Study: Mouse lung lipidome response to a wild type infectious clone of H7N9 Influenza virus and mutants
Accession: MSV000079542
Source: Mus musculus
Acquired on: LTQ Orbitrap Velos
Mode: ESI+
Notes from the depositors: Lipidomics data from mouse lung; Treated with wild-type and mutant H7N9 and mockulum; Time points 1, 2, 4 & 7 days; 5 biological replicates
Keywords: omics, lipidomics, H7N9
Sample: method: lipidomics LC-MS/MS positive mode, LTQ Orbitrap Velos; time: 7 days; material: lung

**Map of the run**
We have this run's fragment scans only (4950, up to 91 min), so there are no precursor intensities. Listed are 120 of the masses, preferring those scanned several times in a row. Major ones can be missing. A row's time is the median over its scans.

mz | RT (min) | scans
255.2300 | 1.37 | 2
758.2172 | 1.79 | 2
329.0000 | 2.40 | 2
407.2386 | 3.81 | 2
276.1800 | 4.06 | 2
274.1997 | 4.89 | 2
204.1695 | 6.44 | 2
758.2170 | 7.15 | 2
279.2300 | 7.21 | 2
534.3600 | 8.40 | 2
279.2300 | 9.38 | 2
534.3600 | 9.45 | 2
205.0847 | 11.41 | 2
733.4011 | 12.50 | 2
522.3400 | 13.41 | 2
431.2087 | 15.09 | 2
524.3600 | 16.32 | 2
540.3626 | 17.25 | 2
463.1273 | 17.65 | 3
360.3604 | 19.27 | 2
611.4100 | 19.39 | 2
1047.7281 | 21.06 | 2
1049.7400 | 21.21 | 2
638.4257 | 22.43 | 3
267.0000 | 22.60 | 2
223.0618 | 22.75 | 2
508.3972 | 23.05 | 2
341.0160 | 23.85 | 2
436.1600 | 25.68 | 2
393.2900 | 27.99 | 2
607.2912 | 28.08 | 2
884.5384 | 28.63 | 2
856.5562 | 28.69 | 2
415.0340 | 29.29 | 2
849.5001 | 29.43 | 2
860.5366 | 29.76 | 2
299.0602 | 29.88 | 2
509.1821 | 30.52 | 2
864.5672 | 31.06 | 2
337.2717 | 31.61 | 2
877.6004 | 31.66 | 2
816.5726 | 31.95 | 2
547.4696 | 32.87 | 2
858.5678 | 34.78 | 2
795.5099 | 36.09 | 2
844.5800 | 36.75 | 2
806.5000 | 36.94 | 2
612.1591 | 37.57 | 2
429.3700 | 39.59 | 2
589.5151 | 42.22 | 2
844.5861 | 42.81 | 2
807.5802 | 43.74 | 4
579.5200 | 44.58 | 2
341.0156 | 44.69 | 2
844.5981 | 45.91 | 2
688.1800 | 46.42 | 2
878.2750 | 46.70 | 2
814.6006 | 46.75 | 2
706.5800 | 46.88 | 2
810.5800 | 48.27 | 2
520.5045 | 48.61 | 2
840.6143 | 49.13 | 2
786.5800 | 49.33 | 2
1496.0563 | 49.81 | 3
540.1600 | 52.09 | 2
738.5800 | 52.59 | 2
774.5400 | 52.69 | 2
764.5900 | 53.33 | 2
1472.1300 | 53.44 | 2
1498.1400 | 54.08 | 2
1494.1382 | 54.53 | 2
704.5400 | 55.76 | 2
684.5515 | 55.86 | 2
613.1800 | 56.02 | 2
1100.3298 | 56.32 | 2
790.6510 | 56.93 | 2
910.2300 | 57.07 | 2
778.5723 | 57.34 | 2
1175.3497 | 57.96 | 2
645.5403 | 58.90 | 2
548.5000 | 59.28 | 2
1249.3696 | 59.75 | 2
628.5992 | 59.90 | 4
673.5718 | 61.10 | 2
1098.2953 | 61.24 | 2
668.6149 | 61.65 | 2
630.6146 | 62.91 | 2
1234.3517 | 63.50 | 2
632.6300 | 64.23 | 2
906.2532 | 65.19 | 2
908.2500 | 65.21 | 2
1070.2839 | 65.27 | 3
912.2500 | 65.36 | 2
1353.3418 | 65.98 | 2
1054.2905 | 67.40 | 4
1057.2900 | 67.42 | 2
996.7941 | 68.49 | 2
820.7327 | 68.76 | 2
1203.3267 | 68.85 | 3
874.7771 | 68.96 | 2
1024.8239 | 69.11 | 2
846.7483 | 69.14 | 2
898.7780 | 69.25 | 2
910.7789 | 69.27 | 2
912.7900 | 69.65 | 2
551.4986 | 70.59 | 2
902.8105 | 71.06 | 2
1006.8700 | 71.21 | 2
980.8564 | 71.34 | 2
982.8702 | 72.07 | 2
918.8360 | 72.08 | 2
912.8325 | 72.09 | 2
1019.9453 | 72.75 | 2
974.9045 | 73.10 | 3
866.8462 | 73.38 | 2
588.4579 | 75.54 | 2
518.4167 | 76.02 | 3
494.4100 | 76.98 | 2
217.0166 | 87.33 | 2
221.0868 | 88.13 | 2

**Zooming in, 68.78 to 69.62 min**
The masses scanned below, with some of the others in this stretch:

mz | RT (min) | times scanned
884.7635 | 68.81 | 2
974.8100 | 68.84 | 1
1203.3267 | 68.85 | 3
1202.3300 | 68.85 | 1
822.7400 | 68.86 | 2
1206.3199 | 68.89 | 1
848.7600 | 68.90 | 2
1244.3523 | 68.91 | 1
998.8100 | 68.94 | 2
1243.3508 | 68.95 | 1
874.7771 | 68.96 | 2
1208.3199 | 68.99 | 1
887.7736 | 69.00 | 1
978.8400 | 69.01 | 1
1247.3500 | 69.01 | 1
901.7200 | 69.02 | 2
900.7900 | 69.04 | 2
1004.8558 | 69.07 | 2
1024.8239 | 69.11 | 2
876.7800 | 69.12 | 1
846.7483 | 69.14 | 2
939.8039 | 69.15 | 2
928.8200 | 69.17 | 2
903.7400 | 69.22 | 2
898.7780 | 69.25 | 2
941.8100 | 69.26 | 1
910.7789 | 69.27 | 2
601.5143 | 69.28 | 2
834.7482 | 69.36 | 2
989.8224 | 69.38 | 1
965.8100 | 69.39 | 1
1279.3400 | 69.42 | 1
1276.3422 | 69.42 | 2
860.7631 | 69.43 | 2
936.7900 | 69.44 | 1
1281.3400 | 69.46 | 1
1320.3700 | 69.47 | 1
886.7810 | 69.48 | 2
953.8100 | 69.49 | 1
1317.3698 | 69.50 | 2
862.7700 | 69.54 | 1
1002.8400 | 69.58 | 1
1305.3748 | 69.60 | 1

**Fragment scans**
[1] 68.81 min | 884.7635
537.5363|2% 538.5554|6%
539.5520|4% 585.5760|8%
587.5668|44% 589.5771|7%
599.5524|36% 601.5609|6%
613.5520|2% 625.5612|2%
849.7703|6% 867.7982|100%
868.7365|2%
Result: Tentative composition C56H102NO6+. Much of the strong signal is not assigned to this ion.

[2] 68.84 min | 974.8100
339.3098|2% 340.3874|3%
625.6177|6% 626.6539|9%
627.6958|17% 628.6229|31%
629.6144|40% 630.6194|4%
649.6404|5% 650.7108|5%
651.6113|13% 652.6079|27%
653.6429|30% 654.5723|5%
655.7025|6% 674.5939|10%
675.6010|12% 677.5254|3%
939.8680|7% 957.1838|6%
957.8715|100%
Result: Tentative composition C63H108NO6+.

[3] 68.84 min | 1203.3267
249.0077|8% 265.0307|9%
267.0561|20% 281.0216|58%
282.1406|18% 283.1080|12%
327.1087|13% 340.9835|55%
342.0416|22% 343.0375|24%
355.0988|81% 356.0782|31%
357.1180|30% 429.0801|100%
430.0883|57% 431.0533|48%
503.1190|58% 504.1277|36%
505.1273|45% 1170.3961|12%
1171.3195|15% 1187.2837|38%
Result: Reads as siloxane background ion. A better scan would help confirm this.

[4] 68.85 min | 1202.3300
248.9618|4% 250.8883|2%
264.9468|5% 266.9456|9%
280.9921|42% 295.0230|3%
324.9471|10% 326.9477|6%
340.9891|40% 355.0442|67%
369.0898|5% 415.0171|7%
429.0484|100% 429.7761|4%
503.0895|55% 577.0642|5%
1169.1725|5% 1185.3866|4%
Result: Reads as siloxane background ion. A better scan would help confirm this.

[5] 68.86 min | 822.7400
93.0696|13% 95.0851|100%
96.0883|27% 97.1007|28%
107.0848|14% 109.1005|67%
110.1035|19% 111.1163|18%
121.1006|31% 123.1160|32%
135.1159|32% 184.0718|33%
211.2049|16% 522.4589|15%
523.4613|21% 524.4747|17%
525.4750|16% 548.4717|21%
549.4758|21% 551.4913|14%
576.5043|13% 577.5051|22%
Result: Small ions: 135.1159 C10H15+, 123.1160 C9H15+, 121.1006 C9H13+, 111.1163 C8H15+, 109.1005 C8H13+, 107.0848 C8H11+, 97.1007 C7H13+, 95.0851 C7H11+, 93.0696 C7H9+. No confident formula. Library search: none.

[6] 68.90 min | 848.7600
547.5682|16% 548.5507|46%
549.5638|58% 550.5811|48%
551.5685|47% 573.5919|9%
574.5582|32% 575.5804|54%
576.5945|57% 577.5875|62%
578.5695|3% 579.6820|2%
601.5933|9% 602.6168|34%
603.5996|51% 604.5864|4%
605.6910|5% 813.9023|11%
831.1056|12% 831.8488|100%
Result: Tentative composition C53H102NO6+. A better scan would help confirm this.

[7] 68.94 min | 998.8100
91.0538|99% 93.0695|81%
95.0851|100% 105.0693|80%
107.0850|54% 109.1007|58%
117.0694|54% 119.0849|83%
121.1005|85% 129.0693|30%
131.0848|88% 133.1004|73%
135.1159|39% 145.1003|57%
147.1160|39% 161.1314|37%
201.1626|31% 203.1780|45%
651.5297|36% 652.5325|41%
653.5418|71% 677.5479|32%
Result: Tentative composition C65H108NO6+.
Fragment ions: 91.0538 C7H7+ | 93.0695 C7H9+ | 95.0851 C7H11+ | 105.0693 C8H9+ | 107.0850 C8H11+ | 109.1007 C8H13+ | 117.0694 C9H9+ | 119.0849 C9H11+ | 121.1005 C9H13+ | 129.0693 C10H9+ | 131.0848 C10H11+ | 133.1004 C10H13+ | 135.1159 C10H15+ | 145.1003 C11H13+ | 147.1160 C11H15+ | 161.1314 C12H17+ | 201.1626 C15H21+ | 203.1780 C15H23+ | 651.5297 C43H71O4+ | 677.5479 C45H73O4+

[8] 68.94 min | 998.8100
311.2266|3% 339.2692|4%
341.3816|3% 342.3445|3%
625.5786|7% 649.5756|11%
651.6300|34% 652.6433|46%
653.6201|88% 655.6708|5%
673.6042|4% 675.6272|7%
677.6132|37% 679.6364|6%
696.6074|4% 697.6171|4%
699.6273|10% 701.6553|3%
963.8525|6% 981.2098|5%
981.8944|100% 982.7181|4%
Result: Tentative composition C65H108NO6+.

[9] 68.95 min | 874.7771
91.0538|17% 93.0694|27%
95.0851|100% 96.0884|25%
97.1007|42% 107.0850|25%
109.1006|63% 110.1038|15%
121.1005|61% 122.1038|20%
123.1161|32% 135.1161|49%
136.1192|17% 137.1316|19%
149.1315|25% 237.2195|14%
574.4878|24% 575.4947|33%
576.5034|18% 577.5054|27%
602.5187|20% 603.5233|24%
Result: Tentative composition C55H104NO6+. A better scan would help confirm this.
Fragment ions: 91.0538 C7H7+ | 93.0694 C7H9+ | 95.0851 C7H11+ | 97.1007 C7H13+ | 107.0850 C8H11+ | 109.1006 C8H13+ | 121.1005 C9H13+ | 123.1161 C9H15+ | 135.1161 C10H15+ | 137.1316 C10H17+ | 149.1315 C11H17+ | 237.2195 C16H29O+ | 577.5054 C36H67NO4+•

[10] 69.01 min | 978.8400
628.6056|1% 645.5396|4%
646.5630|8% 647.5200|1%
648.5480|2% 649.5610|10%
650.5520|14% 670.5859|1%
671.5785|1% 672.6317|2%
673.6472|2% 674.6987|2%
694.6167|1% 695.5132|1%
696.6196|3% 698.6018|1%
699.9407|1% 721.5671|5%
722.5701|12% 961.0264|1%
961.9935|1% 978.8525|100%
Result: Tentative composition C63H112NO6+.
Fragment ions: 645.5396 C41H73O5+ | 646.5630 C45H74O2+• | 647.5200 C40H71O6+ | 649.5610 C40H75NO5+• | 673.6472 C45H85O3+ | 698.6018 C45H80NO4+ | 722.5701 C46H76NO5+ | 978.8525 C63H112NO6+ precursor

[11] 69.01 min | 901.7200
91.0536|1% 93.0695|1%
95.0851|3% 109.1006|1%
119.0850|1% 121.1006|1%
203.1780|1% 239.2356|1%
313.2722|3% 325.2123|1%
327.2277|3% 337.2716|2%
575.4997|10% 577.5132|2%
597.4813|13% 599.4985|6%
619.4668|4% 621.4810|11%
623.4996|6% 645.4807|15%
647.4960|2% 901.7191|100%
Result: Likely formula C57H98O6 ([M+Na]+, ion C57H98NaO6+). Likely class: Glycerolipids.
Fragment ions: 91.0536 C7H7+ | 93.0695 C7H9+ | 95.0851 C7H11+ | 109.1006 C8H13+ | 119.0850 C9H11+ | 121.1006 C9H13+ | 203.1780 C15H23+ | 239.2356 C16H31O+ | 313.2722 C19H37O3+ | 325.2123 C20H30NaO2+ | 327.2277 C20H32NaO2+ | 337.2716 C21H37O3+ | 577.5132 C35H70NaO4+ | 597.4813 C37H66NaO4+ | 621.4810 C39H66NaO4+ | 645.4807 C41H66NaO4+ | 647.4960 C41H68NaO4+ | 901.7191 C57H98NaO6+ precursor

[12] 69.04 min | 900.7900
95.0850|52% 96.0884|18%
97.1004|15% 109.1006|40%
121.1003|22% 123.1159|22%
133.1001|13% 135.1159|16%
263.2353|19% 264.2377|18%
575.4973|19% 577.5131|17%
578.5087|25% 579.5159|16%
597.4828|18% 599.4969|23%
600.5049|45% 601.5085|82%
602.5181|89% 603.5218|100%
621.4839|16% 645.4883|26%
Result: The ion is C57H104NO6+. What was isolated is the M+2 isotope of that ion.

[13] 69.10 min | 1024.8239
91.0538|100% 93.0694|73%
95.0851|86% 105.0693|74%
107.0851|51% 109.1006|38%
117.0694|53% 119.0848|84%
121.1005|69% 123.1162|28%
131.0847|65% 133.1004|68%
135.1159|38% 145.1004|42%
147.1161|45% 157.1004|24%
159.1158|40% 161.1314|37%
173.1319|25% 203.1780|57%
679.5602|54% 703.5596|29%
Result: Tentative composition C67H110NO6+.
Fragment ions: 91.0538 C7H7+ | 93.0694 C7H9+ | 95.0851 C7H11+ | 105.0693 C8H9+ | 107.0851 C8H11+ | 109.1006 C8H13+ | 117.0694 C9H9+ | 119.0848 C9H11+ | 121.1005 C9H13+ | 123.1162 C9H15+ | 131.0847 C10H11+ | 133.1004 C10H13+ | 135.1159 C10H15+ | 145.1004 C11H13+ | 147.1161 C11H15+ | 157.1004 C12H13+ | 159.1158 C12H15+ | 161.1314 C12H17+ | 173.1319 C13H17+ | 203.1780 C15H23+ | 679.5602 C45H75O4+ | 703.5596 C47H75O4+

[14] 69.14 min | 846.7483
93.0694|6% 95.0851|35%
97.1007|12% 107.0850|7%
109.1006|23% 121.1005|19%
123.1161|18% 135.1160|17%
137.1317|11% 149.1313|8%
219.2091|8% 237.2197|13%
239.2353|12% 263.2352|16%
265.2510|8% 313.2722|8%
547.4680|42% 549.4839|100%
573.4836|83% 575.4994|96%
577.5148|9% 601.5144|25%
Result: Level 3: TG 50:3 | C53H96O6 | [M+NH4]+. Sum composition; the individual chains are not resolved.
Fragment ions: 93.0694 C7H9+ | 95.0851 C7H11+ | 97.1007 C7H13+ | 107.0850 C8H11+ | 109.1006 C8H13+ | 121.1005 C9H13+ | 123.1161 C9H15+ | 135.1160 C10H15+ | 137.1317 C10H17+ | 149.1313 C11H17+ | 219.2091 C16H27+ | 237.2197 C16H29O+ | 239.2353 C16H31O+ | 263.2352 C18H31O+ | 265.2510 C18H33O+ | 313.2722 C19H37O3+ | 547.4680 C35H63O4+ | 549.4839 C35H65O4+ | 573.4836 C37H65O4+ | 575.4994 C37H67O4+ | 577.5148 C37H69O4+ | 601.5144 C39H69O4+

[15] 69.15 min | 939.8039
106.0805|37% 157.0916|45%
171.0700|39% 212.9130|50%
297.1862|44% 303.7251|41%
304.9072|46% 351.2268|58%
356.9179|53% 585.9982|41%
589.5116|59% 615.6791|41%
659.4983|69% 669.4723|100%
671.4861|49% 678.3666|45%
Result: Tentative composition C59H107N2O6+. Another ion of the same compound would help confirm this.

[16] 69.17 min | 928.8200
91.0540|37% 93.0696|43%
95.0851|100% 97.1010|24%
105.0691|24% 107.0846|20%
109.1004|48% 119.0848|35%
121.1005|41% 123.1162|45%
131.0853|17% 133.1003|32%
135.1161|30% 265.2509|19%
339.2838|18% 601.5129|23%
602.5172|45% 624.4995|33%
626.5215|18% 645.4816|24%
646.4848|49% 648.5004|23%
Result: Small ions: 135.1161 C10H15+, 133.1003 C10H13+, 131.0853 C10H11+, 123.1162 C9H15+, 121.1005 C9H13+, 119.0848 C9H11+, 109.1004 C8H13+, 107.0846 C8H11+, 105.0691 C8H9+, 97.1010 C7H13+, 95.0851 C7H11+, 93.0696 C7H9+, 91.0540 C7H7+. No confident formula. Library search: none.

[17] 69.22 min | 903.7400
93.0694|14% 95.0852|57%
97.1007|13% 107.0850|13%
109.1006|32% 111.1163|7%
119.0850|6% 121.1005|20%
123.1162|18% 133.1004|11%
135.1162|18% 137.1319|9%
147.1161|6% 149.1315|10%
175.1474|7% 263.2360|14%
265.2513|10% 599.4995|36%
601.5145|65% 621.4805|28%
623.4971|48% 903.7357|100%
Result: Tentative composition C57H100NaO6+.
Fragment ions: 93.0694 C7H9+ | 95.0852 C7H11+ | 97.1007 C7H13+ | 107.0850 C8H11+ | 109.1006 C8H13+ | 111.1163 C8H15+ | 119.0850 C9H11+ | 121.1005 C9H13+ | 123.1162 C9H15+ | 133.1004 C10H13+ | 135.1162 C10H15+ | 137.1319 C10H17+ | 147.1161 C11H15+ | 149.1315 C11H17+ | 175.1474 C13H19+ | 263.2360 C18H31O+ | 265.2513 C18H33O+ | 621.4805 C39H66NaO4+ | 623.4971 C39H68NaO4+ | 903.7357 C57H100NaO6+ precursor

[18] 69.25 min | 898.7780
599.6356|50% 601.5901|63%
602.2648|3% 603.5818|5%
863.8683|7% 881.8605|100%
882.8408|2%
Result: The ion is C57H104NO6+. Likely class: Glycerolipids. A better scan would help confirm this.
Fragment ions: 601.5901 C41H77O2+ | 603.5818 C44H75+

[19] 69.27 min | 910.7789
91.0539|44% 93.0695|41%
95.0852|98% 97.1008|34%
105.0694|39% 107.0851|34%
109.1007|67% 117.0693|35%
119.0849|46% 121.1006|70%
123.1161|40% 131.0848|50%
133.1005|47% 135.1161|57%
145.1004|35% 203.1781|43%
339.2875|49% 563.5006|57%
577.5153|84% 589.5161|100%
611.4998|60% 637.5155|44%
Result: triacylglycerol; TG 55:6; C58H100O6; [M+NH4]+.
Fragment ions: 91.0539 C7H7+ | 93.0695 C7H9+ | 95.0852 C7H11+ | 97.1008 C7H13+ | 105.0694 C8H9+ | 107.0851 C8H11+ | 109.1007 C8H13+ | 117.0693 C9H9+ | 119.0849 C9H11+ | 121.1006 C9H13+ | 123.1161 C9H15+ | 131.0848 C10H11+ | 133.1005 C10H13+ | 135.1161 C10H15+ | 145.1004 C11H13+ | 203.1781 C15H23+ | 339.2875 C21H39O3+ | 563.5006 C36H67O4+ | 577.5153 C37H69O4+ | 589.5161 C38H69O4+ | 611.4998 C40H67O4+ | 637.5155 C42H69O4+

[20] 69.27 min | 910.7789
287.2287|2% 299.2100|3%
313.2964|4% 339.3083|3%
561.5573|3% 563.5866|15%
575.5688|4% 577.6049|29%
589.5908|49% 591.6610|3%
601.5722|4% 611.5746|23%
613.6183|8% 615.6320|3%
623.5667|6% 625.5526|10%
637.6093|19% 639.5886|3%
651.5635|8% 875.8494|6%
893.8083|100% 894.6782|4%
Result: Tentative composition C58H104NO6+.

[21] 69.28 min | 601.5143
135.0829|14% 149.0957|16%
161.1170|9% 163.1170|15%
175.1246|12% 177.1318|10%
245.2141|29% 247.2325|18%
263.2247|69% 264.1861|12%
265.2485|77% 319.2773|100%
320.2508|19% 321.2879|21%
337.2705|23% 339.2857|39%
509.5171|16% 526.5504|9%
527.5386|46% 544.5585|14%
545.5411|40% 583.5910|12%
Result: Tentative composition C39H69O4+. Much of the strong signal is not assigned to this ion.

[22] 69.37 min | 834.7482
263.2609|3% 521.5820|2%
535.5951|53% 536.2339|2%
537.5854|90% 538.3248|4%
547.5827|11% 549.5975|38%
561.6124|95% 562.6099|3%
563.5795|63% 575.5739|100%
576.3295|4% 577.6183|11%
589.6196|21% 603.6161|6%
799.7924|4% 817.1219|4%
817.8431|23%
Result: Tentative composition C52H100NO6+.

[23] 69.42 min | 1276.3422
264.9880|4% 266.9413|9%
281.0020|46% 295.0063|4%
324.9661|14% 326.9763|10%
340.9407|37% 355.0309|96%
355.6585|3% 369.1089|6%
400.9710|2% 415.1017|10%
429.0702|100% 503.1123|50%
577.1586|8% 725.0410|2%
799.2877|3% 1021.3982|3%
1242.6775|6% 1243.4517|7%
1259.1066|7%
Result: Reads as siloxane background ion. A better scan would help confirm this.

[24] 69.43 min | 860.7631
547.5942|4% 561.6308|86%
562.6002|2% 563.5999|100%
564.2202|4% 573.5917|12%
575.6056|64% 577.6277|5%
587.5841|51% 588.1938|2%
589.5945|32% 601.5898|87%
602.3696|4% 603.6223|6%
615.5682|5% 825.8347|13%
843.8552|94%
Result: Tentative composition C54H102NO6+.

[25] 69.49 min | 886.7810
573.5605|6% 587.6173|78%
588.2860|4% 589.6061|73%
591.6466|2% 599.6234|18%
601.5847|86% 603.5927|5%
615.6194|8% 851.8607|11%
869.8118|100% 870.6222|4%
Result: Tentative composition C56H104NO6+.

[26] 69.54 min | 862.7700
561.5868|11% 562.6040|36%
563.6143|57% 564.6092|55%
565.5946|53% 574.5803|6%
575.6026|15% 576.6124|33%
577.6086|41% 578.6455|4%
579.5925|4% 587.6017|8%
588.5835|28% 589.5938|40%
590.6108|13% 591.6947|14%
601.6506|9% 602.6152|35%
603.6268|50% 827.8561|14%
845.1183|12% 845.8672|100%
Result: Tentative composition C54H102NO6+. What was isolated is the M+2 isotope of that ion.

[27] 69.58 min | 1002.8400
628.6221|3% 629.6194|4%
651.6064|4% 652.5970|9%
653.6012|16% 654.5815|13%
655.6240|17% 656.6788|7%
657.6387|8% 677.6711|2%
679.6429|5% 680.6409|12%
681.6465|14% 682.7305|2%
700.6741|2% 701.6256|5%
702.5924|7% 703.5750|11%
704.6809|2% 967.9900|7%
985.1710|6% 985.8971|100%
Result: Tentative composition C65H112NO6+. Much of the strong signal is not assigned to this ion.

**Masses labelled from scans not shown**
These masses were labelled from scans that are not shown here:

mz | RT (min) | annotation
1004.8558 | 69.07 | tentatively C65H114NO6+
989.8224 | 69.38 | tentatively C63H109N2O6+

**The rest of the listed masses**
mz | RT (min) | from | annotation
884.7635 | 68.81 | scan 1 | tentatively C56H102NO6+ (the spectrum may be mixed)
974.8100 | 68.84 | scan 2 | tentatively C63H108NO6+
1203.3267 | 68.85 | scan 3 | probably a siloxane background ion
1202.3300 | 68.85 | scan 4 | probably a siloxane background ion
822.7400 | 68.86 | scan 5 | unlabelled
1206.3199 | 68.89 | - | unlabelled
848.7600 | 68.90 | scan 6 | tentatively C53H102NO6+
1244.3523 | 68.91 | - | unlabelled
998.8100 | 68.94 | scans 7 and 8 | tentatively C65H108NO6+
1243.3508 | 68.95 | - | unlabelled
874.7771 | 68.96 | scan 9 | tentatively C55H104NO6+
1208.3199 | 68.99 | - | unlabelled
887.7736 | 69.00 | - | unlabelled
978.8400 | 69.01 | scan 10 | tentatively C63H112NO6+
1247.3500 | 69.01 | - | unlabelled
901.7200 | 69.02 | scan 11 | probably C57H98O6 [M+Na]+
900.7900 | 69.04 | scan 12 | perhaps an isotope peak of C57H104NO6+
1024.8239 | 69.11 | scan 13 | tentatively C67H110NO6+
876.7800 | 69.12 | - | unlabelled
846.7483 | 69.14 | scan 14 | TG 50:3, C53H96O6 [M+NH4]+
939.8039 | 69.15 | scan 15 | tentatively C59H107N2O6+
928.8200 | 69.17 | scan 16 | unlabelled
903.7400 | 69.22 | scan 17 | tentatively C57H100NaO6+
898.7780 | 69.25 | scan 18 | probably C57H104NO6+
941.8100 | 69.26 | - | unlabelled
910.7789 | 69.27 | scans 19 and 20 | TG 55:6, C58H100O6 [M+NH4]+
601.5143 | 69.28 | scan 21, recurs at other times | tentatively C39H69O4+ (the spectrum may be mixed) (perhaps background, or a peak's tail)
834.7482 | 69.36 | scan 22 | tentatively C52H100NO6+
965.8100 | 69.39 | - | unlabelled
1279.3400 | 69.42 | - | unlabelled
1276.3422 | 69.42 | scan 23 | probably a siloxane background ion
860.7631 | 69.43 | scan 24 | tentatively C54H102NO6+
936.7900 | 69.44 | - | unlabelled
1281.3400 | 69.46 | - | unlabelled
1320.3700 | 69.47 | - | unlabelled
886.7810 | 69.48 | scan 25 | tentatively C56H104NO6+
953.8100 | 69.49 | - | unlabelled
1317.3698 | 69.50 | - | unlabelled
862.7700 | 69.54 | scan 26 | perhaps an isotope peak of C54H102NO6+
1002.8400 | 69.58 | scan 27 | tentatively C65H112NO6+ (the spectrum may be mixed)
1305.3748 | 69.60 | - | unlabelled